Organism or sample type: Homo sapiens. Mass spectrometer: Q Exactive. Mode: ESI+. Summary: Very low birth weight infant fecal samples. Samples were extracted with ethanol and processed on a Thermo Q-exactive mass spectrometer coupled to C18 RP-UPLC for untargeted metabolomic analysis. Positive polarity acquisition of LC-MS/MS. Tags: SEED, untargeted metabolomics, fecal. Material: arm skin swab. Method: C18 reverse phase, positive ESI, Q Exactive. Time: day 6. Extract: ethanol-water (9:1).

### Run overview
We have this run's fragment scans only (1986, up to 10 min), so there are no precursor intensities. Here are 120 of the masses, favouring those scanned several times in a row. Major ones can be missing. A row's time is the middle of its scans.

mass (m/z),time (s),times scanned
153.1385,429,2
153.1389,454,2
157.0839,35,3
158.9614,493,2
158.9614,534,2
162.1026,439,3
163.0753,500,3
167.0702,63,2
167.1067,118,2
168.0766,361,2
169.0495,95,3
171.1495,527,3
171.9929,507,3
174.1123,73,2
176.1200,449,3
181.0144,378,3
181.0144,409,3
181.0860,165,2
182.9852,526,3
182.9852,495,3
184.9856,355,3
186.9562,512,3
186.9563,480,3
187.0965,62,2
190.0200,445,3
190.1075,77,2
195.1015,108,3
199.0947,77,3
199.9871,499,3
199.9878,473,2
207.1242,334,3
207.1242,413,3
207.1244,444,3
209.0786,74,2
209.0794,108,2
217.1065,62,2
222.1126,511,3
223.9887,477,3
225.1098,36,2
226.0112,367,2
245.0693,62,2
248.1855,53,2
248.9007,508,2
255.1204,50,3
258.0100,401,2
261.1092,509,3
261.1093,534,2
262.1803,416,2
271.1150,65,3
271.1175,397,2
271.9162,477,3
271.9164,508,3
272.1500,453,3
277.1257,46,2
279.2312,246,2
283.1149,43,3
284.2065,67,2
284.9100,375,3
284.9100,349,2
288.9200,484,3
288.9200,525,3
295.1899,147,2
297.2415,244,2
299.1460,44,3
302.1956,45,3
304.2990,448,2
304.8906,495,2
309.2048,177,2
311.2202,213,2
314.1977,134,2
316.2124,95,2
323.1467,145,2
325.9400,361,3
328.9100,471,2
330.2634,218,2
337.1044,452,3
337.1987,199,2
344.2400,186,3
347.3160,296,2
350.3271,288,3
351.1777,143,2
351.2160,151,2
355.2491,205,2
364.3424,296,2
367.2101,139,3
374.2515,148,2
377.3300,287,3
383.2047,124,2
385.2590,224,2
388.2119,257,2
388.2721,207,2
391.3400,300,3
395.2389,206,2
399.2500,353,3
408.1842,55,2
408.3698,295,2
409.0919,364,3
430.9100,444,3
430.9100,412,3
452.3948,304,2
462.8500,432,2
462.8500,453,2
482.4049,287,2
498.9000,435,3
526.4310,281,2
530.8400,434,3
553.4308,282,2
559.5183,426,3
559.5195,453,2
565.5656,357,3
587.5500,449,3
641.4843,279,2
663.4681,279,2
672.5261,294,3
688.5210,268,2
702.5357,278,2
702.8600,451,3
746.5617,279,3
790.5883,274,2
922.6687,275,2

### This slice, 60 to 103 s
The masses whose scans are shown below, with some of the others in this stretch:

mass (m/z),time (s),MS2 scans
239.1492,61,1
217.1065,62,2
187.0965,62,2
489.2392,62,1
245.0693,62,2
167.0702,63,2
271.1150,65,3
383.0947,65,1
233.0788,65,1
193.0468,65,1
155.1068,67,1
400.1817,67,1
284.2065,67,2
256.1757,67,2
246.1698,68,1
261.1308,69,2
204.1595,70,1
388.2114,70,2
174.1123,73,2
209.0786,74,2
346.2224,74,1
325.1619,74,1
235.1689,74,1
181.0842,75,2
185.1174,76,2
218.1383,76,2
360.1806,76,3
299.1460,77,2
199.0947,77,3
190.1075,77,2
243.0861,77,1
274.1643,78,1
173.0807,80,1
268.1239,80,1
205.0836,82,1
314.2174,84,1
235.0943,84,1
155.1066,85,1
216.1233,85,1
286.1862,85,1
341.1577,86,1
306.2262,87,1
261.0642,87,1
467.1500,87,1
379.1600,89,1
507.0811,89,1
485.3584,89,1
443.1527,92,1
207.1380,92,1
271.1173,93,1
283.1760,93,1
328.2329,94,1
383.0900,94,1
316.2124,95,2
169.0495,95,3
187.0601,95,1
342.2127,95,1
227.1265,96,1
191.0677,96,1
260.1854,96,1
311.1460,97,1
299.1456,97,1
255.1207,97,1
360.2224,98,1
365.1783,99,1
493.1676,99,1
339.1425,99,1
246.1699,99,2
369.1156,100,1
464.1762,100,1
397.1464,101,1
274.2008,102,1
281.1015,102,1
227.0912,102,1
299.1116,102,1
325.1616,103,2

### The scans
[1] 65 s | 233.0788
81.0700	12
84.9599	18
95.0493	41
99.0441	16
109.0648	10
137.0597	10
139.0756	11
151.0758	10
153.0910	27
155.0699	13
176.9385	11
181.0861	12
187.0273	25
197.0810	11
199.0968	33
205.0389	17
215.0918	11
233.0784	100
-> Best ion formula, uncertain: C11H14NaO4+. This scan alone may not settle the call. (p = 0.86).
Fragment ions: 233.0784: C11H14NaO4+ (precursor) | 197.0810: C10H13O4+ (loss of CHNa) | 181.0861: C10H13O3+ (loss of CHNaO) | 155.0699: C8H11O3+ (loss of C3H3NaO) | 153.0910: C9H13O2+ (loss of C2HNaO2) | 151.0758: C9H11O2+ (loss of C2H3NaO2) | 139.0756: C8H11O2+ (loss of C3H3NaO2) | 137.0597: C8H9O2+ (loss of C3H5NaO2) | 109.0648: C7H9O+ | 99.0441: C5H7O2+ | 95.0493: C6H7O+ | 81.0700: C6H9+

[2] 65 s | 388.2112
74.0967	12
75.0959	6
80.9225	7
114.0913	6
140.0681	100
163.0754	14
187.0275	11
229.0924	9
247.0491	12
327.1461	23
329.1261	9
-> Best ion formula, uncertain: C22H30NO5+. This scan alone may not settle the call. Much of the strong signal is not assigned to this ion.

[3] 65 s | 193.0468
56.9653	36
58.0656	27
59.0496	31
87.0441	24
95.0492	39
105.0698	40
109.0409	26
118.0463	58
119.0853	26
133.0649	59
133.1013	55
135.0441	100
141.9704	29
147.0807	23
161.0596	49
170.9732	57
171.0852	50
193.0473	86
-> Best ion formula, uncertain: C8H10NaO4+. Much of the strong signal is not assigned to this ion.

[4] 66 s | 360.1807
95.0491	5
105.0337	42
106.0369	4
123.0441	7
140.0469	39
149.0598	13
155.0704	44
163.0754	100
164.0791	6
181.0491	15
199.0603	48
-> Best ion formula, uncertain: C20H26NO5+. (p = 0.81).
Fragment ions: 199.0603: C9H11O5+ | 181.0491: C9H9O4+ | 163.0754: C10H11O2+ | 155.0704: C8H11O3+ | 149.0598: C9H9O2+ | 140.0469: C7H8O3+• | 123.0441: C7H7O2+ | 105.0337: C7H5O+ | 95.0491: C6H7O+
Candidates for C20H22O5 [M+NH4]+, with the chance of each: Di(propylene glycol) dibenzoate, CC(COCC(C)OC(=O)c1ccccc1)OC(=O)c1ccccc1, p=0.32 | 2-(2-benzoyloxypropoxy)propyl benzoate, CC(COC(=O)c1ccccc1)OCC(C)OC(=O)c1ccccc1, p=0.10 | 3-(3-benzoyloxypropoxy)propyl benzoate, O=C(OCCCOCCCOC(=O)c1ccccc1)c1ccccc1, p=0.09 | 2-(1-benzoyloxypropan-2-yloxy)propyl benzoate, CC(COC(=O)c1ccccc1)OC(C)COC(=O)c1ccccc1, p=0.04 | not listed, p=0.45

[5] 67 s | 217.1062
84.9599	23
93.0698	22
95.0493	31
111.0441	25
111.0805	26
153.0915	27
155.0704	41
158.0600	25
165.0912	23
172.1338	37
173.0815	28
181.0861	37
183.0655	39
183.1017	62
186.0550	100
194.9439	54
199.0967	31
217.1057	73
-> Best ion formula, uncertain: C9H14N4NaO+. This scan alone may not settle the call.

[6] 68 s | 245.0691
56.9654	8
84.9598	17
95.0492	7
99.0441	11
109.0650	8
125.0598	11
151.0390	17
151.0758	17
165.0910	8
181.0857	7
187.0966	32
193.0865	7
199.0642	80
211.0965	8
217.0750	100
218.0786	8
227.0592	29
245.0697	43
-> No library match. No confident formula. Mass differences fit H2O to 227.0592, CO to 217.0750, CH2O2 to 199.0642.

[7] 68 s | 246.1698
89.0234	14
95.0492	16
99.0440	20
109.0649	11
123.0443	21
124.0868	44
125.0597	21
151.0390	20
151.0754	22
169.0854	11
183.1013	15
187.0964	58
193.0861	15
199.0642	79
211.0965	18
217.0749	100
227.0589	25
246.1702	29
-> Ion C12H24NO4+, likely [M]+ of C12H24NO4; structure open.

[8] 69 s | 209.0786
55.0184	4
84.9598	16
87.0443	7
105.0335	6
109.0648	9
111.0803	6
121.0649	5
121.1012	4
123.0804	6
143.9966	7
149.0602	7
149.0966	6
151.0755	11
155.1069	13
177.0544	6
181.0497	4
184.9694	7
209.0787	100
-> Ion formula C9H14NaO4+; adduct and structure open. This ion alone may not settle the call.

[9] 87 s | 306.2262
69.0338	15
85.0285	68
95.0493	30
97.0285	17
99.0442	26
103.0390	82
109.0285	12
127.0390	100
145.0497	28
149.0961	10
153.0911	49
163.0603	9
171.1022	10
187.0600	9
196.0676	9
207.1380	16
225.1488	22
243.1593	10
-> Best ion formula, uncertain: C15H32NO5+. (p = 0.58).
Fragment ions: 243.1593: C13H23O4+ | 225.1488: C13H21O3+ | 207.1380: C13H19O2+ | 163.0603: C6H11O5+ | 153.0911: C9H13O2+ | 149.0961: C10H13O+ | 145.0497: C6H9O4+ | 127.0390: C6H7O3+ | 109.0285: C6H5O2+ | 103.0390: C4H7O3+ | 99.0442: C5H7O2+ | 97.0285: C5H5O2+ | 95.0493: C6H7O+ | 85.0285: C4H5O2+ | 69.0338: C4H5O+

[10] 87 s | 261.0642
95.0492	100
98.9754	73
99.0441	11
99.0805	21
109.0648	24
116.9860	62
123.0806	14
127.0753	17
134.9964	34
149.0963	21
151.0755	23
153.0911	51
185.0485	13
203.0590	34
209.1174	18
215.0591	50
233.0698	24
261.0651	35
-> Probably not a sample metabolite as such: calcium adduct ion, CaC9H17O6+. (p = 0.55)

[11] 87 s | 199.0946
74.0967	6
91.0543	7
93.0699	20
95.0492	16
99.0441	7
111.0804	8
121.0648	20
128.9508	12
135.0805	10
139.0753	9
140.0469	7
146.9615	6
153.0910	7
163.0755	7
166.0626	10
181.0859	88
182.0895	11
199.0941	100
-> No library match. No confident formula. By mass alone: 93.0699 C7H9+, 91.0543 C7H7+.

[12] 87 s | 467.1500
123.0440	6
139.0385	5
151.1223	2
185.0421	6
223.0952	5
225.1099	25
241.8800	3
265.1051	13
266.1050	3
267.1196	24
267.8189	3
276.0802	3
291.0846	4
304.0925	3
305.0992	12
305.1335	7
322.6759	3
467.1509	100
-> Best ion formula, uncertain: C20H28NaO11+. This scan alone may not settle the call. (p = 0.76).
Fragment ions: 467.1509: C20H28NaO11+ (precursor) | 305.0992: C14H18NaO6+ | 304.0925: C14H17NaO6+• | 267.1196: C12H20NaO5+ | 265.1051: C12H18NaO5+ | 225.1099: C10H18NaO4+ | 185.0421: C6H10NaO5+ | 139.0385: C7H7O3+ | 123.0440: C7H7O2+

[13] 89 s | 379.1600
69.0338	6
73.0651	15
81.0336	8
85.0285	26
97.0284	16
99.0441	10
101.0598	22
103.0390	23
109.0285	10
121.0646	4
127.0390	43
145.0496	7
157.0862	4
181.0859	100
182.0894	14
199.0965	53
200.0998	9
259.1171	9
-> Ion C16H27O10+, likely [M+H]+ of C16H26O10; structure open. (p = 0.75).
Fragment ions: 259.1171: C12H19O6+ | 199.0965: C10H15O4+ | 181.0859: C10H13O3+ | 157.0862: C8H13O3+ | 145.0496: C6H9O4+ | 127.0390: C6H7O3+ | 121.0646: C8H9O+ | 109.0285: C6H5O2+ | 103.0390: C4H7O3+ | 101.0598: C5H9O2+ | 99.0441: C5H7O2+ | 97.0284: C5H5O2+ | 85.0285: C4H5O2+ | 81.0336: C5H5O+ | 73.0651: C4H9O+ | 69.0338: C4H5O+

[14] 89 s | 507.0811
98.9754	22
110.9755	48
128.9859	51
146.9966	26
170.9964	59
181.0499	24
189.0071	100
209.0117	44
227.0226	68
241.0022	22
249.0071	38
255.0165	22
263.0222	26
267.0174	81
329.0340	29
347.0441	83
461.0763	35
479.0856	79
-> Reads as metal adduct ion. (p = 0.75)

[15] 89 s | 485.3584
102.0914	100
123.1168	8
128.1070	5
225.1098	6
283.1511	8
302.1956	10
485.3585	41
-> [M+H]+ of C26H48N2O6, probably CC1(C)CC(OC(=O)CCC(=O)OC2CC(C)(C)N(CCO)C(C)(C)C2)CC(C)(C)N1CCO. (p = 0.72). Likely class: Piperidines.
Fragment ions: 485.3585: C26H49N2O6+ (precursor) | 302.1956: C15H28NO5+ (piece *OC(=O)CCC(=O)OC1CC(C)(C)N(CCO)C(C)(C)C1) | 128.1070: C7H14NO+ | 123.1168: C9H15+ | 102.0914: C5H12NO+
Candidates for C26H48N2O6 [M+H]+, with the chance of each: CC1(C)CC(OC(=O)CCC(=O)OC2CC(C)(C)N(CCO)C(C)(C)C2)CC(C)(C)N1CCO, p=0.72 | CCON1C(C)(C)CC(OC(=O)CCC(=O)OC2CC(C)(C)N(OCC)C(C)(C)C2)CC1(C)C, p=0.04 | not listed, p=0.24

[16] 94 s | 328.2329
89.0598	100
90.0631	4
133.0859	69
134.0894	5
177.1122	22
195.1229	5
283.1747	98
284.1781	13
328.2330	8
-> Tentatively CCOCCOCCOCCOCCOCCOCCO (C14H30O7, [M+NH4]+). (p = 0.63). Likely class: Organooxygen compounds.
Fragment ions: 328.2330: C14H34NO7+ (precursor) | 283.1747: C12H27O7+ (loss of C2H7N) | 195.1229: C8H19O5+ | 177.1122: C8H17O4+ | 133.0859: C6H13O3+ | 89.0598: C4H9O2+
Candidates for C14H30O7 [M+NH4]+, with the chance of each: CCOCCOCCOCCOCCOCCOCCO, p=0.63 | not listed, p=0.37

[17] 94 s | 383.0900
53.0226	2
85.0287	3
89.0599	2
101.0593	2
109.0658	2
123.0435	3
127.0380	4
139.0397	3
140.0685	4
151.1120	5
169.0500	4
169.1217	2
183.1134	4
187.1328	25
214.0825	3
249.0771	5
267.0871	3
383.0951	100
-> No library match. No confident formula. By mass alone: 139.0397 C7H7O3+, 109.0658 C7H9O+, 89.0599 C4H9O2+, 85.0287 C4H5O2+.

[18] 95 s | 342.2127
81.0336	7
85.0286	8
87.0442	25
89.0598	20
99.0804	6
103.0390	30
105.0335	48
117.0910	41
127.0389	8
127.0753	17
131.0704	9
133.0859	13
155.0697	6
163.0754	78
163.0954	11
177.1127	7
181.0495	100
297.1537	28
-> Ion C14H32NO8+, likely [M+NH4]+ of C14H28O8; structure open. This scan alone may not settle the call. (p = 0.82).
Fragment ions: 297.1537: C12H25O8+ (loss of C2H7N) | 181.0495: C9H9O4+ | 177.1127: C8H17O4+ | 163.0954: C7H15O4+ | 163.0754: C10H11O2+ | 155.0697: C8H11O3+ | 133.0859: C6H13O3+ | 131.0704: C6H11O3+ | 127.0753: C7H11O2+ | 127.0389: C6H7O3+ | 117.0910: C6H13O2+ | 105.0335: C7H5O+ | 103.0390: C4H7O3+ | 99.0804: C6H11O+ | 89.0598: C4H9O2+ | 87.0442: C4H7O2+ | 85.0286: C4H5O2+ | 81.0336: C5H5O+
Candidates for C14H28O8 [M+NH4]+, with the chance of each: CCOC(=O)COCCOCCOCCOCCOCCO, p=0.10 | not listed, p=0.90

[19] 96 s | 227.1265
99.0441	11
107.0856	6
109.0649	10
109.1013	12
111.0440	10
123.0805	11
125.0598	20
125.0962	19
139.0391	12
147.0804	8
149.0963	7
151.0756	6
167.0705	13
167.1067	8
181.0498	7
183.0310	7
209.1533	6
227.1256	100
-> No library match. Candidate ion formulas, none certain: C12H19O4+ 0.79. If right, neutral C12H18O4, [M+H]+. Under C12H19O4+: assigned product ions: 167.1067 C10H15O2+, 167.0705 C9H11O3+, 151.0756 C9H11O2+, 149.0963 C10H13O+, 147.0804 C10H11O+, 139.0391 C7H7O3+, 125.0962 C8H13O+, 125.0598 C7H9O2+, 123.0805 C8H11O+, 111.0440 C6H7O2+, 109.1013 C8H13+, 109.0649 C7H9O+, 107.0856 C8H11+, 99.0441 C5H7O2+.

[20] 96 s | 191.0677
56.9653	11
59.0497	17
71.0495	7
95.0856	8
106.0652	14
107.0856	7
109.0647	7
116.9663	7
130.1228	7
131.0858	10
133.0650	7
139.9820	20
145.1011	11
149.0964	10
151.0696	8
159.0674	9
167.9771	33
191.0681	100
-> Ion formula C9H12NaO3+; adduct and structure open. This ion alone may not settle the call.

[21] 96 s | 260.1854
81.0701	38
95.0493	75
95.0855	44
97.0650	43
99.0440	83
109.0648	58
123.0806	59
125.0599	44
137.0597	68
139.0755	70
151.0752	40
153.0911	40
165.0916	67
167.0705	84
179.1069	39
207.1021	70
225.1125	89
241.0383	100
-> Ion C13H26NO4+, likely [M+NH4]+ of C13H22O4; structure open. (p = 0.89).
Fragment ions: 179.1069: C11H15O2+ | 165.0916: C10H13O2+ | 139.0755: C8H11O2+ | 137.0597: C8H9O2+ | 125.0599: C7H9O2+ | 123.0806: C8H11O+ | 109.0648: C7H9O+ | 99.0440: C5H7O2+ | 97.0650: C6H9O+ | 95.0855: C7H11+ | 95.0493: C6H7O+ | 81.0701: C6H9+

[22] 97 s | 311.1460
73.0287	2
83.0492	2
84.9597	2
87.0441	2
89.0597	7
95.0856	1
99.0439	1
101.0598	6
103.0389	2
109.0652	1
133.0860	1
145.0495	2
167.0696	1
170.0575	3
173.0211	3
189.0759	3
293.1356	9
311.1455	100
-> Best ion formula, uncertain: C14H24NaO6+. This scan alone may not settle the call. (p = 0.69).
Fragment ions: 311.1455: C14H24NaO6+ (precursor) | 293.1356: C14H22NaO5+ (loss of H2O) | 189.0759: C8H13O5+ | 170.0575: C8H10O4+• | 167.0696: C9H11O3+ | 145.0495: C6H9O4+ | 133.0860: C6H13O3+ | 109.0652: C7H9O+ | 103.0389: C4H7O3+ | 101.0598: C5H9O2+ | 99.0439: C5H7O2+ | 95.0856: C7H11+ | 89.0597: C4H9O2+ | 87.0441: C4H7O2+ | 83.0492: C5H7O+ | 73.0287: C3H5O2+

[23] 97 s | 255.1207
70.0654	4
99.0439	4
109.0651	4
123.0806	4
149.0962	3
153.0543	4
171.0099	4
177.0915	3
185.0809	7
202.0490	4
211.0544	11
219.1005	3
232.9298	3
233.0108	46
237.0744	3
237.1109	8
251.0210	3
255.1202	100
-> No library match. No confident formula. Mass differences fit H2O to 237.1109. By mass alone: 70.0654 C4H8N+.

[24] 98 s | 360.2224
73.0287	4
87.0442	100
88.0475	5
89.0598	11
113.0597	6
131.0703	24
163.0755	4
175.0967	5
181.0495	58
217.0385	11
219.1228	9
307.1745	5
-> Best ion formula, uncertain: C14H34NO9+. (p = 0.58).
Fragment ions: 307.1745: C14H27O7+ (loss of 2 H2O + NH3) | 181.0495: C9H9O4+ | 175.0967: C8H15O4+ | 163.0755: C10H11O2+ | 131.0703: C6H11O3+ | 113.0597: C6H9O2+ | 89.0598: C4H9O2+ | 87.0442: C4H7O2+ | 73.0287: C3H5O2+

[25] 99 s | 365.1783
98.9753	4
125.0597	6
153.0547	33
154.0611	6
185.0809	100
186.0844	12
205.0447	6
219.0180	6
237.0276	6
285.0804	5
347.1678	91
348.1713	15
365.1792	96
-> Best ion formula, uncertain: C16H29O9+. This ion alone may not settle the call. (p = 0.51).
Fragment ions: 365.1792: C16H29O9+ (precursor) | 347.1678: C16H27O8+ (loss of H2O) | 185.0809: C9H13O4+ | 153.0547: C8H9O3+ | 125.0597: C7H9O2+

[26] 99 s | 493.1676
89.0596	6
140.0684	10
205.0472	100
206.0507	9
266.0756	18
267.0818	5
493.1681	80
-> Ion C22H30NaO11+, likely [M+Na]+ of C22H30O11; structure open. This scan alone may not settle the call. (p = 0.91).
Fragment ions: 493.1681: C22H30NaO11+ (precursor) | 266.0756: C11H15NaO6+• | 205.0472: C9H10NaO4+ | 89.0596: C4H9O2+
Candidates for C22H30O11 [M+Na]+, with the chance of each: COc1cc(C(O)C(CO)Oc2c(OC)cc(C(O)C(O)CO)cc2OC)cc(OC)c1O (in silico), p=0.16 | not listed, p=0.84

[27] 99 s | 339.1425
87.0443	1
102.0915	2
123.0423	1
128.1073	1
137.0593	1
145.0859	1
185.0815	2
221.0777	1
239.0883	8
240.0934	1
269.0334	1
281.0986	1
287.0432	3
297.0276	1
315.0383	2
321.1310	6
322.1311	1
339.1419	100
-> Ion C15H24NaO7+, likely [M+Na]+ of C15H24O7; structure open. This scan alone may not settle the call. (p = 0.85).
Fragment ions: 339.1419: C15H24NaO7+ (precursor) | 321.1310: C15H22NaO6+ (loss of H2O) | 281.0986: C12H18NaO6+ (loss of C3H6O) | 239.0883: C10H16NaO5+ | 221.0777: C10H14NaO4+ | 185.0815: C9H13O4+ | 145.0859: C7H13O3+ | 137.0593: C8H9O2+ | 123.0423: C5H8NaO2+ | 87.0443: C4H7O2+

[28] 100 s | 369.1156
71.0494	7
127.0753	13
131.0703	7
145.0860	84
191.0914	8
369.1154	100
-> Ion C15H22NaO9+, likely [M+Na]+ of C15H22O9; structure open. This scan alone may not settle the call. (p = 0.72).
Fragment ions: 369.1154: C15H22NaO9+ (precursor) | 191.0914: C8H15O5+ | 145.0860: C7H13O3+ | 131.0703: C6H11O3+ | 127.0753: C7H11O2+ | 71.0494: C4H7O+

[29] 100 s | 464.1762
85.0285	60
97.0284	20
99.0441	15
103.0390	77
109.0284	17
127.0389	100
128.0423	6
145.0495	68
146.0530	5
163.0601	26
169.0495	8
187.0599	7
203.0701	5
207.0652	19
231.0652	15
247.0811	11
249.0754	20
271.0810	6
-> Tentatively COc1cc(OC2OC(COC(=O)CC(C)(O)CC(=O)O)C(O)C(O)C2O)ccc1O or a related isomer (C19H26O12, [M+NH4]+). (p = 0.51).
Fragment ions: 271.0810: C12H15O7+ | 249.0754: C13H13O5+ | 247.0811: C10H15O7+ | 231.0652: C13H11O4+ | 207.0652: C11H11O4+ | 203.0701: C12H11O3+ | 187.0599: C8H11O5+ | 169.0495: C8H9O4+ | 163.0601: C6H11O5+ | 145.0495: C6H9O4+ | 127.0389: C6H7O3+ | 109.0284: C6H5O2+ | 103.0390: C4H7O3+ | 99.0441: C5H7O2+ | 97.0284: C5H5O2+ | 85.0285: C4H5O2+
Candidates for C19H26O12 [M+NH4]+, with the chance of each: COc1cc(OC2OC(COC(=O)CC(C)(O)CC(=O)O)C(O)C(O)C2O)ccc1O, p=0.28 | not listed, p=0.72

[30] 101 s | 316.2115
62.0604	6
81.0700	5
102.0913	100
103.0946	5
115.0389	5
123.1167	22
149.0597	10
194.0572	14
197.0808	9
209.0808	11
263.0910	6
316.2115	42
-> Ion C16H30NO5+, likely [M+H]+ of C16H29NO5; structure open. This scan alone may not settle the call. (p = 0.91).
Fragment ions: 316.2115: C16H30NO5+ (precursor) | 149.0597: C9H9O2+ | 123.1167: C9H15+ | 115.0389: C5H7O3+ | 102.0913: C5H12NO+ | 81.0700: C6H9+ | 62.0604: C2H8NO+
Candidates for C16H29NO5 [M+H]+, with the chance of each: COC(=O)CCC(=O)OCCN1C(C)(C)CC(O)CC1(C)C, p=0.40 | C=C(CC(=O)OC)OOCCN1C(C)(C)CC(O)CC1(C)C, p=0.04 | not listed, p=0.56

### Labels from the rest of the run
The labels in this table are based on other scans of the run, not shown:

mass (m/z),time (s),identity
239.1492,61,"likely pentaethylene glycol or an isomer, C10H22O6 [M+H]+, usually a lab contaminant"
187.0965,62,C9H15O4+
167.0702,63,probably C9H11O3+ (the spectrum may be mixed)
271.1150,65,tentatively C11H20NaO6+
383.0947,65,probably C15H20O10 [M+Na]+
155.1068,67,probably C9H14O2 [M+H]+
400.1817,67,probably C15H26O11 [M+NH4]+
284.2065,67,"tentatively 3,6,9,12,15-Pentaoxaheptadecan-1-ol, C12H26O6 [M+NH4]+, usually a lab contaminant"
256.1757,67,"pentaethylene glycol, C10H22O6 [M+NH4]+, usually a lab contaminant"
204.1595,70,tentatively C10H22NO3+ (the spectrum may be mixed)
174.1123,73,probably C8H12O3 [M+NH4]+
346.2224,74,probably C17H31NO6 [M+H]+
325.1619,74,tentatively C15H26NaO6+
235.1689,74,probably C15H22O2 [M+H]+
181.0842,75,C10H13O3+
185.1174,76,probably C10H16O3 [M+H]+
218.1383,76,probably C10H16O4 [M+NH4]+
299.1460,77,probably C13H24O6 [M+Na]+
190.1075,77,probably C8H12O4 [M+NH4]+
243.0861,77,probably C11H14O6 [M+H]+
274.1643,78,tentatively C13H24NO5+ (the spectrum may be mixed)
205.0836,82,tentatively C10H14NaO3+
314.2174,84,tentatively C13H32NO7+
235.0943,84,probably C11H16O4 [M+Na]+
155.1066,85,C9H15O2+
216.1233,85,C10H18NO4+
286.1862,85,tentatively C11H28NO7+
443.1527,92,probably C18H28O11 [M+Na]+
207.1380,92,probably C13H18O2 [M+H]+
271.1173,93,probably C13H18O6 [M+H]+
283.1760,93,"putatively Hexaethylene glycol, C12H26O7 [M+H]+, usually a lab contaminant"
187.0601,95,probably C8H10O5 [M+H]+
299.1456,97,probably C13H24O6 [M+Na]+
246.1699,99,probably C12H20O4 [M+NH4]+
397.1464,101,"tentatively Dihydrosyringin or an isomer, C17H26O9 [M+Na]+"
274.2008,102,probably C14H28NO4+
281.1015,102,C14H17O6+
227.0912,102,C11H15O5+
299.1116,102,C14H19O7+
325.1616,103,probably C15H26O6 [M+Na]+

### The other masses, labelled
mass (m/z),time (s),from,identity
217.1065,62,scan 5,tentatively C9H14N4NaO+
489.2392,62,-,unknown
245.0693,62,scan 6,unknown
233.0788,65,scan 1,tentatively C11H14NaO4+
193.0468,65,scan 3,tentatively C8H10NaO4+ (the spectrum may be mixed)
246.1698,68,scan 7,probably C12H24NO4 [M]+
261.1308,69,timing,"probably [M+Na]+ of the molecule that gives 256.1757 (pentaethylene glycol), usually a lab contaminant"
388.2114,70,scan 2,tentatively C22H30NO5+ (the spectrum may be mixed)
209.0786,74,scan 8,probably C9H14NaO4+
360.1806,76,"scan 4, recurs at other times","tentatively C20H26NO5+ (perhaps background, or a peak's tail)"
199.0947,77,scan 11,unknown
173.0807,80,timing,probably [M+H]+ of the molecule that gives 190.1075 (C8H12O4)
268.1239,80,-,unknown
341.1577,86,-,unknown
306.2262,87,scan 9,tentatively C15H32NO5+
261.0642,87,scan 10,probably a calcium adduct ion
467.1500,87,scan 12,tentatively C20H28NaO11+
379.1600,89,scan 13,probably C16H26O10 [M+H]+
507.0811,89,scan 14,probably a metal adduct ion
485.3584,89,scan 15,"likely CC1(C)CC(OC(=O)CCC(=O)OC2CC(C)(C)N(CCO)C(C)(C)C2)CC(C)(C)N1CCO, C26H48N2O6 [M+H]+, usually a lab contaminant"
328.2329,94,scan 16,"tentatively CCOCCOCCOCCOCCOCCOCCO, C14H30O7 [M+NH4]+, usually a lab contaminant"
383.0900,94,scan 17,unknown
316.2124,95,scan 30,probably C16H29NO5 [M+H]+
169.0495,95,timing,probably [M+H-H2O]+ of the molecule that gives 187.0601 (C8H10O5)
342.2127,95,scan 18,probably C14H28O8 [M+NH4]+
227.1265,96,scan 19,unknown
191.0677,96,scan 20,probably C9H12NaO3+
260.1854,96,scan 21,probably C13H22O4 [M+NH4]+
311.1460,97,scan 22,tentatively C14H24NaO6+
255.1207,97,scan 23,unknown
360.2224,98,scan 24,"tentatively C14H34NO9+, in a PEG-type series, so probably a contaminant"
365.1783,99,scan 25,tentatively C16H29O9+
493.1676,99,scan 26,probably C22H30O11 [M+Na]+
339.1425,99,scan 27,probably C15H24O7 [M+Na]+
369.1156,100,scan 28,probably C15H22O9 [M+Na]+
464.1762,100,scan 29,"tentatively COc1cc(OC2OC(COC(=O)CC(C)(O)CC(=O)O)C(O)C(O)C2O)ccc1O or an isomer, C19H26O12 [M+NH4]+"

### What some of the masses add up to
- At 67 s, 2 masses probably come from one molecule, pentaethylene glycol (C10H22O6), usually a lab contaminant: 256.1757 [M+NH4]+ and 261.1308 [M+Na]+.
- At 77 s, 2 masses probably come from one molecule, C8H12O4: 190.1075 [M+NH4]+ and 173.0807 [M+H]+.
- At 95 s, 2 masses probably come from one molecule, C8H10O5: 187.0601 [M+H]+ and 169.0495 [M+H-H2O]+.